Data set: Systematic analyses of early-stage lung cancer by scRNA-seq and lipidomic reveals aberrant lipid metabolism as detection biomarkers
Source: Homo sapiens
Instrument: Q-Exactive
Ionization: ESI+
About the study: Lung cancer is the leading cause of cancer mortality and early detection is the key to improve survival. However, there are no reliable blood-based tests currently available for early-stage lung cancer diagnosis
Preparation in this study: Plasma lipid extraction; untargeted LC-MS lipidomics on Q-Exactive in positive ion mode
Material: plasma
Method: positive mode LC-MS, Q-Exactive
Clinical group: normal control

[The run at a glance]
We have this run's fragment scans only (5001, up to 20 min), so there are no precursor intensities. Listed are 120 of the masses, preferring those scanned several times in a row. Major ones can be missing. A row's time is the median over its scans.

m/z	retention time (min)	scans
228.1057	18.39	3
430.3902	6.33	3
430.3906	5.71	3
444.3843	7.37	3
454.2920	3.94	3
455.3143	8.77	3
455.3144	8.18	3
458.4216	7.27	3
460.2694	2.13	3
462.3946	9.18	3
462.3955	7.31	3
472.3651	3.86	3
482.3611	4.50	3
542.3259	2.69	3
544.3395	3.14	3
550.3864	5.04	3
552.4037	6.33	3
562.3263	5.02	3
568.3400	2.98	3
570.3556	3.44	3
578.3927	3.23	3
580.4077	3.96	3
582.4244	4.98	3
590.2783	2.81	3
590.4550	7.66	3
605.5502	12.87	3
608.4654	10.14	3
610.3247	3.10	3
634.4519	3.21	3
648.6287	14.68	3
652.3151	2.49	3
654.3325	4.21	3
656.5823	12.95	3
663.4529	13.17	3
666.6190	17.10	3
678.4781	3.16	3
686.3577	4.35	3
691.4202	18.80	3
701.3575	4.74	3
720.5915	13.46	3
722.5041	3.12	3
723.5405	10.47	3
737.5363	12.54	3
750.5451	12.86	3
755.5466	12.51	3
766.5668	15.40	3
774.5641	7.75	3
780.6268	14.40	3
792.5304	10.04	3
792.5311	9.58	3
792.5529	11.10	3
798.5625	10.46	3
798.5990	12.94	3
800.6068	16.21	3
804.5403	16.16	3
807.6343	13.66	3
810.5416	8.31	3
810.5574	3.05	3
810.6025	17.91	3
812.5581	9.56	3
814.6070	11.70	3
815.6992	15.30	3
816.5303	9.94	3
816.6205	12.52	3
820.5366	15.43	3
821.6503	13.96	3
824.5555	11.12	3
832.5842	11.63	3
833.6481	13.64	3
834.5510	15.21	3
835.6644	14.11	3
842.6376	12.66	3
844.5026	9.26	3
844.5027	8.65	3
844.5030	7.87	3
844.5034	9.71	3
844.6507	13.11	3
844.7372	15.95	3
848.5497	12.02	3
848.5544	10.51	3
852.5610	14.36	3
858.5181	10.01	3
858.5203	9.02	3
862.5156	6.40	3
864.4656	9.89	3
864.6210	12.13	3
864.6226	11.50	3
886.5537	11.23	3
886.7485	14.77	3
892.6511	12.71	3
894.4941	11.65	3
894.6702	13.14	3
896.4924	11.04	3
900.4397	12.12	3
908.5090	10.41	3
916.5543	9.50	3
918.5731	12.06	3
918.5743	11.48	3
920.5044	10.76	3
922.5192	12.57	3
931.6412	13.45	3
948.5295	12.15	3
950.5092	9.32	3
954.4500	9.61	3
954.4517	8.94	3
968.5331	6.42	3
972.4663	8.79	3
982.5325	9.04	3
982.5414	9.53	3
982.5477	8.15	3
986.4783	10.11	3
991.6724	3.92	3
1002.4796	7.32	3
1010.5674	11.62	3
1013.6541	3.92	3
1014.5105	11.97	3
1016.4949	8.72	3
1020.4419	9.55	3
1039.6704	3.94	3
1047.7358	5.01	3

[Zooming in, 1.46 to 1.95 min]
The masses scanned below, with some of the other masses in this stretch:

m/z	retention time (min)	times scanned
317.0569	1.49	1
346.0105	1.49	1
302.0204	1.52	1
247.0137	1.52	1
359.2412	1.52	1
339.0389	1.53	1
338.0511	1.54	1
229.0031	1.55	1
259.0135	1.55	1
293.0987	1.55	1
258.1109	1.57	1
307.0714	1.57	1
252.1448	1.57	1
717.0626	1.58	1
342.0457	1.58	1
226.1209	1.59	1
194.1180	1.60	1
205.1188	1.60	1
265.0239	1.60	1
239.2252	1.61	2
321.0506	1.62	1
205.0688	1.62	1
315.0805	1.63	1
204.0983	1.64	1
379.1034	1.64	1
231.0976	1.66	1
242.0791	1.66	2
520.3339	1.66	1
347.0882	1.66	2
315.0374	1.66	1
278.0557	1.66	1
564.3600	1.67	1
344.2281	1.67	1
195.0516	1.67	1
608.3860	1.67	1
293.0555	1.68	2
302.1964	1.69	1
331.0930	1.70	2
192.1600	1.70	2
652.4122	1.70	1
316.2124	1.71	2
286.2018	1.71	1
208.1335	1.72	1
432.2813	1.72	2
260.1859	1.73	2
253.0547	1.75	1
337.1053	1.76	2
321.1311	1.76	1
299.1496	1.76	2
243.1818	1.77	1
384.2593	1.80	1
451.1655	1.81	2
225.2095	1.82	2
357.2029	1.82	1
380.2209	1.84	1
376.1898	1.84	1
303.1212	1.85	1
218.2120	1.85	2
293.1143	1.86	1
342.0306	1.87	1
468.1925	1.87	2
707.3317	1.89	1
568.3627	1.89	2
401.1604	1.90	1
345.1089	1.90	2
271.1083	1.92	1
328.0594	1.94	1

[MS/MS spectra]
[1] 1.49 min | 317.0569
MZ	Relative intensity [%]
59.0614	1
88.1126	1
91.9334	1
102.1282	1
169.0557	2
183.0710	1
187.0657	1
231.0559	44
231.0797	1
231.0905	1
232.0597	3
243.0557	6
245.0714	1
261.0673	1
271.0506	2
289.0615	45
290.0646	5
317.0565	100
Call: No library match. Formula candidates: C10H13N4O6S+ 0.08.

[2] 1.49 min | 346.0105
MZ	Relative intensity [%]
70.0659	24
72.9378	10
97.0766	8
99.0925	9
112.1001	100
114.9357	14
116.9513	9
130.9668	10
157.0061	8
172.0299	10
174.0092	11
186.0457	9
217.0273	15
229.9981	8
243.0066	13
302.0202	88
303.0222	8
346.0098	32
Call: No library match. Formula: undetermined. Low-mass fragments fit 99.0925 C5H11N2+, 97.0766 C5H9N2+, 70.0659 C4H8N+.

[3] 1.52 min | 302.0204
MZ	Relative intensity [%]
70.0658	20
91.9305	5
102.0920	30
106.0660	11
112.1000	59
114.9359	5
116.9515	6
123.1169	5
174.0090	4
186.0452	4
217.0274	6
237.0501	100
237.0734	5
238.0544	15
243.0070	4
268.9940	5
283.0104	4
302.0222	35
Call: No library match. Formula: undetermined. Low-mass fragments fit 70.0658 C4H8N+.

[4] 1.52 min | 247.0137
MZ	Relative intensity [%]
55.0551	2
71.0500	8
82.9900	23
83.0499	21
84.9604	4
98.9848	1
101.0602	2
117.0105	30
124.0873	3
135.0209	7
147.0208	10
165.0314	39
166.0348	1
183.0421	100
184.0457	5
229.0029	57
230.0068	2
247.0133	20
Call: C5H13O7P2+; most likely C5H12O7P2 as [M+H]+. No structure assigned.
Annotated peaks: 247.0133: C5H13O7P2+ precursor | 229.0029: C5H11O6P2+ loss of H2O | 165.0314: C5H10O4P+ loss of H3O3P | 147.0208: C5H8O3P+ | 135.0209: C4H8O3P+ | 83.0499: C5H7O+ | 82.9900: H4O3P+ | 71.0500: C4H7O+

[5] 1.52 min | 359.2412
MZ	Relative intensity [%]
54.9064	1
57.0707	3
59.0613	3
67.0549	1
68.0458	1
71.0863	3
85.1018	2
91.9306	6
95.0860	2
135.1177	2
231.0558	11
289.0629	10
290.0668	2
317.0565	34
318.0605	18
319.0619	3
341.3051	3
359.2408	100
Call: Composition C17H36NaO6+; not identified further. Another ion of the same compound would help confirm this.

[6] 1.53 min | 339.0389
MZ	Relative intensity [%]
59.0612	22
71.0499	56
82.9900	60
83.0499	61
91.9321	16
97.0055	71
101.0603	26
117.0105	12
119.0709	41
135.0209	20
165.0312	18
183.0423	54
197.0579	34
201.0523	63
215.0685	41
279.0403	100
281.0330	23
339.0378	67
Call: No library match. Formula: undetermined. Low-mass fragments fit 119.0709 C5H11O3+, 59.0612 C2H7N2+.

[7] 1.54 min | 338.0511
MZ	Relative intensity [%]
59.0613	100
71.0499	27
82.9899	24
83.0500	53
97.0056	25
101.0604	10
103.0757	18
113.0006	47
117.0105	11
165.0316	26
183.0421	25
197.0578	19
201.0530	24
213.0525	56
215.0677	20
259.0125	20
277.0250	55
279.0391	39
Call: Reads as metal adduct ion.

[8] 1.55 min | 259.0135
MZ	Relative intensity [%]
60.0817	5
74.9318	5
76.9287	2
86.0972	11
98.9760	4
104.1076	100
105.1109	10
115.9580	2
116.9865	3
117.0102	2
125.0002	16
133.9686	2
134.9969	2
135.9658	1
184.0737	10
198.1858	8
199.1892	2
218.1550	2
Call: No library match. Formula: undetermined.

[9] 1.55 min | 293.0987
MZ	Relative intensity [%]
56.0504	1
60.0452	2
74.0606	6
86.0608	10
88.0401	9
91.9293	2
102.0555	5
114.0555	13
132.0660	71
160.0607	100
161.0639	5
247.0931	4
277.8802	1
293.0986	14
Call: Putatively EDTA (C10H16N2O8, [M+H]+): O=C(O)CN(CCN(CC(=O)O)CC(=O)O)CC(=O)O. Class: Organic acids and derivatives > Carboxylic acids and derivatives.
Annotated peaks: 293.0986: C10H17N2O8+ precursor | 247.0931: C9H15N2O6+ loss of CH2O2 | 160.0607: C6H10NO4+ from *CCN(CC(=O)O)CC(=O)O | 132.0660: C5H10NO3+ | 114.0555: C5H8NO2+ | 102.0555: C4H8NO2+ | 88.0401: C3H6NO2+ | 86.0608: C4H8NO+ | 74.0606: C3H8NO+ | 60.0452: C2H6NO+ | 56.0504: C3H6N+

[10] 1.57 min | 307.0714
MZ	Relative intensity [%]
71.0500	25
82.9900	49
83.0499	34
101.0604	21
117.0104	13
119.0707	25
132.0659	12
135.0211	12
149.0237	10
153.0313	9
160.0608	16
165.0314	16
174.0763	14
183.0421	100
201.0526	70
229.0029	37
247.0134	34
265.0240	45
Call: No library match. Formula: undetermined. Low-mass fragments fit 132.0659 C5H10NO3+, 119.0707 C5H11O3+.

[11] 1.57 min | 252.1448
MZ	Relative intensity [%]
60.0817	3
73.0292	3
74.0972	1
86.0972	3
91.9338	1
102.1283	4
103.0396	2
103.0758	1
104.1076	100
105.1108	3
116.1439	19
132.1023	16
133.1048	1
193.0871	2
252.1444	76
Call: C10H22NO6+; most likely C10H22NO6 as [M]+. No structure assigned.
Annotated peaks: 252.1444: C10H22NO6+ precursor | 132.1023: C6H14NO2+ | 116.1439: C7H18N+ | 104.1076: C5H14NO+
Structure candidates for C10H22NO6 [M]+, most likely first: C[N+](C)(C)CCOC(=O)C(O)C(O)C(O)CO (in silico) (0.20) | none of these (0.80)

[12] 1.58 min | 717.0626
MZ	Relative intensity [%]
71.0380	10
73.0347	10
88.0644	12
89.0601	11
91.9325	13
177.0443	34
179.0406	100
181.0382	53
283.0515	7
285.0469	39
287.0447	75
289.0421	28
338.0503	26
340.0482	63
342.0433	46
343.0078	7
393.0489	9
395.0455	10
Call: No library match. Formula: undetermined. Low-mass fragments fit 89.0601 C4H9O2+.

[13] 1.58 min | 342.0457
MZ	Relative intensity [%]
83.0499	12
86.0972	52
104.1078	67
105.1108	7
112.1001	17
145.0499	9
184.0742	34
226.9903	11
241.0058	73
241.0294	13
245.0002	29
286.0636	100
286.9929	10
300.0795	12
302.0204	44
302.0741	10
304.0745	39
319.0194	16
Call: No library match. Formula: undetermined. Low-mass fragments fit 104.1078 C5H14NO+, 86.0972 C5H12N+.

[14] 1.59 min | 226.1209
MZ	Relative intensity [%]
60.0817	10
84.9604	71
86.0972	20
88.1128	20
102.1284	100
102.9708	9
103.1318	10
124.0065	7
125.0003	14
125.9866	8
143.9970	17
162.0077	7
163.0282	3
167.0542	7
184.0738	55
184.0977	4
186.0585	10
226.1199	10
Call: Ion formula probably C8H21NO4P+. The call may need more than this one scan.
Annotated peaks: 226.1199: C8H21NO4P+ precursor | 125.0003: C2H6O4P+ | 102.1284: C6H16N+ | 88.1128: C5H14N+ | 86.0972: C5H12N+ | 60.0817: C3H10N+

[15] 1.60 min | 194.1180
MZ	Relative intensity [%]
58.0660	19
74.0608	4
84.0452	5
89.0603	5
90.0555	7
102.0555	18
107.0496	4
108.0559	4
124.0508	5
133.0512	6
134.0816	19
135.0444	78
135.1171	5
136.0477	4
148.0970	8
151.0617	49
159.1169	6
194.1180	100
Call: C11H16NO2+; most likely C11H15NO2 as [M+H]+. No structure assigned.
Annotated peaks: 194.1180: C11H16NO2+ precursor | 135.1171: C10H15+ loss of CHNO2 | 135.0444: C8H7O2+ loss of C3H9N | 107.0496: C7H7O+ loss of C4H9NO | 102.0555: C4H8NO2+ loss of C7H8 | 90.0555: C3H8NO2+ | 84.0452: C4H6NO+ | 74.0608: C3H8NO+ | 58.0660: C3H8N+

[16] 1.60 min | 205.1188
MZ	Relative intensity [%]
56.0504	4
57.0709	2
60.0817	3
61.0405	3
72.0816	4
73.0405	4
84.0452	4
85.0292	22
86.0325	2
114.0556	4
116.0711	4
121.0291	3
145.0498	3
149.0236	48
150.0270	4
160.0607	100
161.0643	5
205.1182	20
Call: Ion formula probably C8H17N2O4+. The call may need more than this one scan.
Annotated peaks: 205.1182: C8H17N2O4+ precursor | 160.0607: C6H10NO4+ loss of C2H7N | 116.0711: C5H10NO2+ loss of C3H7NO2 | 85.0292: C4H5O2+ | 84.0452: C4H6NO+ | 73.0405: C2H5N2O+

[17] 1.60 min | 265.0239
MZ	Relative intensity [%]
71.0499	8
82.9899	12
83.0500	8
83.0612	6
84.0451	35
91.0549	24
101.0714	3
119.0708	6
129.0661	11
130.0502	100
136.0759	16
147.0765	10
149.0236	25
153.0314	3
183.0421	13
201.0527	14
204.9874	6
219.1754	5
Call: Composition C5H15O8P2+; not identified further. A better scan would help confirm this. Much of the strong signal is not assigned to this ion.

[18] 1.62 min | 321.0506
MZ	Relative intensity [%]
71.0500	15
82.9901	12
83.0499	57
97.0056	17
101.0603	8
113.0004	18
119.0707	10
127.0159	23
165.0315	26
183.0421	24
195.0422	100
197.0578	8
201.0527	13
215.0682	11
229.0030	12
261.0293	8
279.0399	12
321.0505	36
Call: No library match. Formula candidates: C8H19O9P2+ 0.34. Losses from the precursor: C2H2O to 279.0399. Low-mass fragments fit 119.0707 C5H11O3+.

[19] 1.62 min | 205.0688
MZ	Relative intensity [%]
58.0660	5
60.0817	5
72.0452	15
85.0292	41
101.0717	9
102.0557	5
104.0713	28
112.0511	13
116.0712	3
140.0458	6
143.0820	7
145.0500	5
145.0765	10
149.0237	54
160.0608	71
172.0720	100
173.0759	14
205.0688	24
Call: Composition C6H14NaO6+; not identified further. A better scan would help confirm this.

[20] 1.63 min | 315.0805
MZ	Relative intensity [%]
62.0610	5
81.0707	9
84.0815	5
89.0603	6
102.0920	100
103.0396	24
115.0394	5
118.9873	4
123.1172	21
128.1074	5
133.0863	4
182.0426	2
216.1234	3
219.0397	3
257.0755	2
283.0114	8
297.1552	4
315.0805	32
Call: Elutes with scan 9, and the two masses fit one molecule, C10H16N2O8, as [M+H]+ there and [M+Na]+ here. [M+Na]+ of C10H16N2O8, probably EDTA, O=C(O)CN(CCN(CC(=O)O)CC(=O)O)CC(=O)O. Likely class: Carboxylic acids and derivatives.
Annotated peaks: 315.0805: C10H16N2NaO8+ precursor | 128.1074: C7H14NO+ | 115.0394: C5H7O3+ | 103.0396: C4H7O3+ | 102.0920: C5H12NO+ | 89.0603: C4H9O2+ | 84.0815: C5H10N+ | 81.0707: C6H9+ | 62.0610: C2H8NO+
Structure candidates for C10H16N2O8 [M+Na]+, most likely first: EDTA, O=C(O)CN(CCN(CC(=O)O)CC(=O)O)CC(=O)O (0.82) | none of these (0.18)

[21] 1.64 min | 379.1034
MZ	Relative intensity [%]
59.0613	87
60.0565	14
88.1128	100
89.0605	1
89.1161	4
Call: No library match. Formula candidates: C19H15N4O5+ 0.14. Low-mass fragments fit 88.1128 C5H14N+, 59.0613 C2H7N2+.

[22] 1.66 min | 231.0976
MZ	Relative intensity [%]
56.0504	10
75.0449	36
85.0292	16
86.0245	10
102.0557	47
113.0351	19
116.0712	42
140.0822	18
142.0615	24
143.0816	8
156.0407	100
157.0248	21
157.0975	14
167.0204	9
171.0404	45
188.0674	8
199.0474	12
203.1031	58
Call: C9H15N2O5+; most likely C9H14N2O5 as [M+H]+. No structure assigned. Likely class: Carboxylic acids and derivatives.
Annotated peaks: 203.1031: C8H15N2O4+ loss of CO | 199.0474: C8H9NO5+• | 171.0404: C6H7N2O4+ loss of C3H8O | 157.0975: C7H13N2O2+ loss of C2H2O3 | 157.0248: C5H5N2O4+ loss of C4H10O | 143.0816: C6H11N2O2+ loss of C3H4O3 | 116.0712: C5H10NO2+ | 113.0351: C4H5N2O2+ | 102.0557: C4H8NO2+ | 86.0245: C3H4NO2+ | 85.0292: C4H5O2+ | 75.0449: C3H7O2+ | 56.0504: C3H6N+

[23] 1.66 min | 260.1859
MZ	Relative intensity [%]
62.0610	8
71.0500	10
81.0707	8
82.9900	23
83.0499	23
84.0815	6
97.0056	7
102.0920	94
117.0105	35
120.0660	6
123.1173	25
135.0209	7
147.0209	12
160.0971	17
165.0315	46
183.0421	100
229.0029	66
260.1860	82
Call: Ion formula probably C13H26NO4+. Much of the strong signal is not assigned to this ion.

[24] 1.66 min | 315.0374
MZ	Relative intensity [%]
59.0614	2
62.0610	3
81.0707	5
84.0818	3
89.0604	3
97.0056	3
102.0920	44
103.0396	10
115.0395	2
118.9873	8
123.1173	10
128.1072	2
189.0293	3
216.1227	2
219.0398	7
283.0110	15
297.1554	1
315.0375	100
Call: Ion formula probably C7H18NaO8P2+.

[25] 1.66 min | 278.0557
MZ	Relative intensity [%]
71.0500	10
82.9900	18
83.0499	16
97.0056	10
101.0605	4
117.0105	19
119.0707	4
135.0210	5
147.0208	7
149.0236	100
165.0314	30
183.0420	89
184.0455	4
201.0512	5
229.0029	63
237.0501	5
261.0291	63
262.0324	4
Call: Ion formula probably C6H18NO7P2+.
Annotated peaks: 261.0291: C6H15O7P2+ loss of NH3 | 229.0029: C5H11O6P2+ | 165.0314: C5H10O4P+ | 147.0208: C5H8O3P+ | 135.0210: C4H8O3P+ | 97.0056: CH6O3P+ | 83.0499: C5H7O+ | 82.9900: H4O3P+ | 71.0500: C4H7O+

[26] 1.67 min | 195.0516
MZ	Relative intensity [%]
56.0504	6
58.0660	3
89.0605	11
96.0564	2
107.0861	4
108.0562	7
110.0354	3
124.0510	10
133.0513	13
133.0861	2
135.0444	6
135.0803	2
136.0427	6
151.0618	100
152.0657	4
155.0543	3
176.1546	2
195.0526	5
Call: C7H7N4O3+; most likely C7H6N4O3 as [M+H]+. No structure assigned. Likely class: Imidazopyrimidines.
Annotated peaks: 195.0526: C7H7N4O3+ precursor | 151.0618: C6H7N4O+ loss of CO2 | 133.0513: C6H5N4+ loss of CH2O3 | 124.0510: C5H6N3O+ loss of C2HNO2 | 108.0562: C5H6N3+ loss of C2HNO3
Structure candidates for C7H6N4O3 [M+H]+, most likely first: Cn1cnc2ncn(C(=O)O)c(=O)c21 (in silico) (0.12) | Cn1cnc2c(=O)n(C(=O)O)cnc21 (in silico) (0.04) | none of these (0.84)

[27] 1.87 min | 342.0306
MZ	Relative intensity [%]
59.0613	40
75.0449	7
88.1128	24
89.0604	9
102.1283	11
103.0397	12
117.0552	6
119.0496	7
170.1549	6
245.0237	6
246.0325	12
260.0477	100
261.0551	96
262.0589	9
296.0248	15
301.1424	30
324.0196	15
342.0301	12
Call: C15H14Cl2NO4+; most likely C15H13Cl2NO4 as [M+H]+. No structure assigned.
Annotated peaks: 342.0301: C15H14Cl2NO4+ precursor | 324.0196: C15H12Cl2NO3+ loss of H2O | 296.0248: C14H12Cl2NO2+ loss of CH2O2 | 261.0551: C14H12ClNO2+• | 260.0477: C14H11ClNO2+ loss of CH3ClO2 | 246.0325: C13H9ClNO2+ loss of C2H5ClO2 | 119.0496: C8H7O+ | 117.0552: C5H9O3+ | 103.0397: C4H7O3+ | 75.0449: C3H7O2+
Structure candidates for C15H13Cl2NO4 [M+H]+, most likely first: 3'-hydroxy-4'-methoxydiclofenac, COc1cc(Cl)c(Nc2ccccc2CC(=O)O)c(Cl)c1O (0.22) | COc1c(O)cc(Cl)c(Nc2ccccc2CC(=O)O)c1Cl (0.07) | COc1cc(Cl)c(Nc2ccc(O)cc2CC(=O)O)c(Cl)c1 (in silico) (0.05) | COc1ccc(Nc2c(Cl)cc(O)cc2Cl)c(CC(=O)O)c1 (in silico) (0.03) | none of these (0.63)

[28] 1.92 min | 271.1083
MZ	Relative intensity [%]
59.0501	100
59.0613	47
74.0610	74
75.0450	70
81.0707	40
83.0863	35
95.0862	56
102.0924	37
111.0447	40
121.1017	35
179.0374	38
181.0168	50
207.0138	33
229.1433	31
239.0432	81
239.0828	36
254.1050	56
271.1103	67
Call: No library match. Formula: undetermined. Losses from the precursor: CH4O to 239.0828. Low-mass fragments fit 121.1017 C9H13+, 95.0862 C7H11+, 83.0863 C6H11+, 81.0707 C6H9+, 75.0450 C3H7O2+, 74.0610 C3H8NO+, 59.0613 C2H7N2+, 59.0501 C3H7O+.

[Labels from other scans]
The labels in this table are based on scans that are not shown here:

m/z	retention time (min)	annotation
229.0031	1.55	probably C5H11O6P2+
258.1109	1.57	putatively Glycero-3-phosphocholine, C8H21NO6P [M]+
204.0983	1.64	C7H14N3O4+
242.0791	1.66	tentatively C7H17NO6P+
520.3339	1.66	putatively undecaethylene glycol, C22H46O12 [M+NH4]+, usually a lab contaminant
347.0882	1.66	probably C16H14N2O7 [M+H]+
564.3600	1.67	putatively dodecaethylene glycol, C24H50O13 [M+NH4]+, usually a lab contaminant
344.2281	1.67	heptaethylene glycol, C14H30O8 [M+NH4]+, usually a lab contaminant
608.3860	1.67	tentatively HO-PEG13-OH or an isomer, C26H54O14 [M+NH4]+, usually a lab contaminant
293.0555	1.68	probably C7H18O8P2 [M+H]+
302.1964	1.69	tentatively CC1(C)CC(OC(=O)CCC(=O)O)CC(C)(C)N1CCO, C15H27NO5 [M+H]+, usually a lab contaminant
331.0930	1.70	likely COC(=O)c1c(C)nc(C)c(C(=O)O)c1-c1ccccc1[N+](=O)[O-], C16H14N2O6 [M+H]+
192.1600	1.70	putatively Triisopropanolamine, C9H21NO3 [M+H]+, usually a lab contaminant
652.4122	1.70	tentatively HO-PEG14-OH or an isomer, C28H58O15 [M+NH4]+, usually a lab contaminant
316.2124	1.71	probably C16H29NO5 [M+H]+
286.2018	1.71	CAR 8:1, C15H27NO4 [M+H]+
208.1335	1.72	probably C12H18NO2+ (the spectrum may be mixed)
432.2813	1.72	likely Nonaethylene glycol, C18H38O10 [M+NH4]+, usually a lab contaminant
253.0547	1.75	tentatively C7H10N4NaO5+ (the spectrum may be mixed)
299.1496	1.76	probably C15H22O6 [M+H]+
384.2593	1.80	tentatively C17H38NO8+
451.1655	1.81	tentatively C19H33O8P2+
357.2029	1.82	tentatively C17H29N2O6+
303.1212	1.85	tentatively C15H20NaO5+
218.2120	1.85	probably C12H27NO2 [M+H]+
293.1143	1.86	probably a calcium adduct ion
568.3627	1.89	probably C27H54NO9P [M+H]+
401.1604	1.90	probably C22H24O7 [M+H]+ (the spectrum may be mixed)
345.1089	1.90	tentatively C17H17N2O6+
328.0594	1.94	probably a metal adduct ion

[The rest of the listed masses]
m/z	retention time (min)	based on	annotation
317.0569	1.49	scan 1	no label
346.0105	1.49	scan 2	no label
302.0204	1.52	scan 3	no label
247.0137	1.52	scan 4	probably C5H12O7P2 [M+H]+
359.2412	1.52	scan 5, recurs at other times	probably C17H36NaO6+ (perhaps background, or a peak's tail)
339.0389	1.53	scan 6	no label
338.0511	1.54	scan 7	probably a metal adduct ion
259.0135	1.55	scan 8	no label
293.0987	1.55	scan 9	putatively EDTA, C10H16N2O8 [M+H]+, usually a lab contaminant
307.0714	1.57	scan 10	no label
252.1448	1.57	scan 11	probably C10H22NO6 [M]+
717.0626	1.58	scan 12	no label
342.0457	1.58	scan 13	no label
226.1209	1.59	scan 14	tentatively C8H21NO4P+
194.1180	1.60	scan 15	probably C11H15NO2 [M+H]+
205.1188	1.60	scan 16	tentatively C8H17N2O4+
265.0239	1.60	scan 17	probably C5H15O8P2+ (the spectrum may be mixed)
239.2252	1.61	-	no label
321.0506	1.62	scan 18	no label
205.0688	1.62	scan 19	probably C6H14NaO6+
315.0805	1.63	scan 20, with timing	probably [M+Na]+ of the molecule that gives 293.0987 (putatively EDTA), usually a lab contaminant
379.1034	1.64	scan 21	no label
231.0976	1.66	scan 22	probably C9H14N2O5 [M+H]+
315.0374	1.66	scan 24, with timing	probably [M+Na]+ of the molecule that gives 293.0555 (C7H18O8P2)
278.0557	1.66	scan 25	tentatively C6H18NO7P2+
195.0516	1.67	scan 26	probably C7H6N4O3 [M+H]+
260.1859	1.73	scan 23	tentatively C13H26NO4+ (the spectrum may be mixed)
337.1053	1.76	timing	probably [M+K]+ of the molecule that gives 299.1496 (C15H22O6)
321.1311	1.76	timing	probably [M+Na]+ of the molecule that gives 299.1496 (C15H22O6)
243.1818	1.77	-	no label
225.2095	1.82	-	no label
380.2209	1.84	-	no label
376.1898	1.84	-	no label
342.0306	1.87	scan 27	probably C15H13Cl2NO4 [M+H]+
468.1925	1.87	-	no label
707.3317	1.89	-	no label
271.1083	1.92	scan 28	no label

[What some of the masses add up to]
- At 1.55 min, 2 masses probably come from one molecule, putatively EDTA (C10H16N2O8), usually a lab contaminant: 293.0987 [M+H]+ and 315.0805 [M+Na]+.
- At 1.68 min, 2 masses probably come from one molecule, C7H18O8P2: 293.0555 [M+H]+ and 315.0374 [M+Na]+.
- At 1.76 min, 3 masses probably come from one molecule, C15H22O6: 299.1496 [M+H]+, 321.1311 [M+Na]+ and 337.1053 [M+K]+.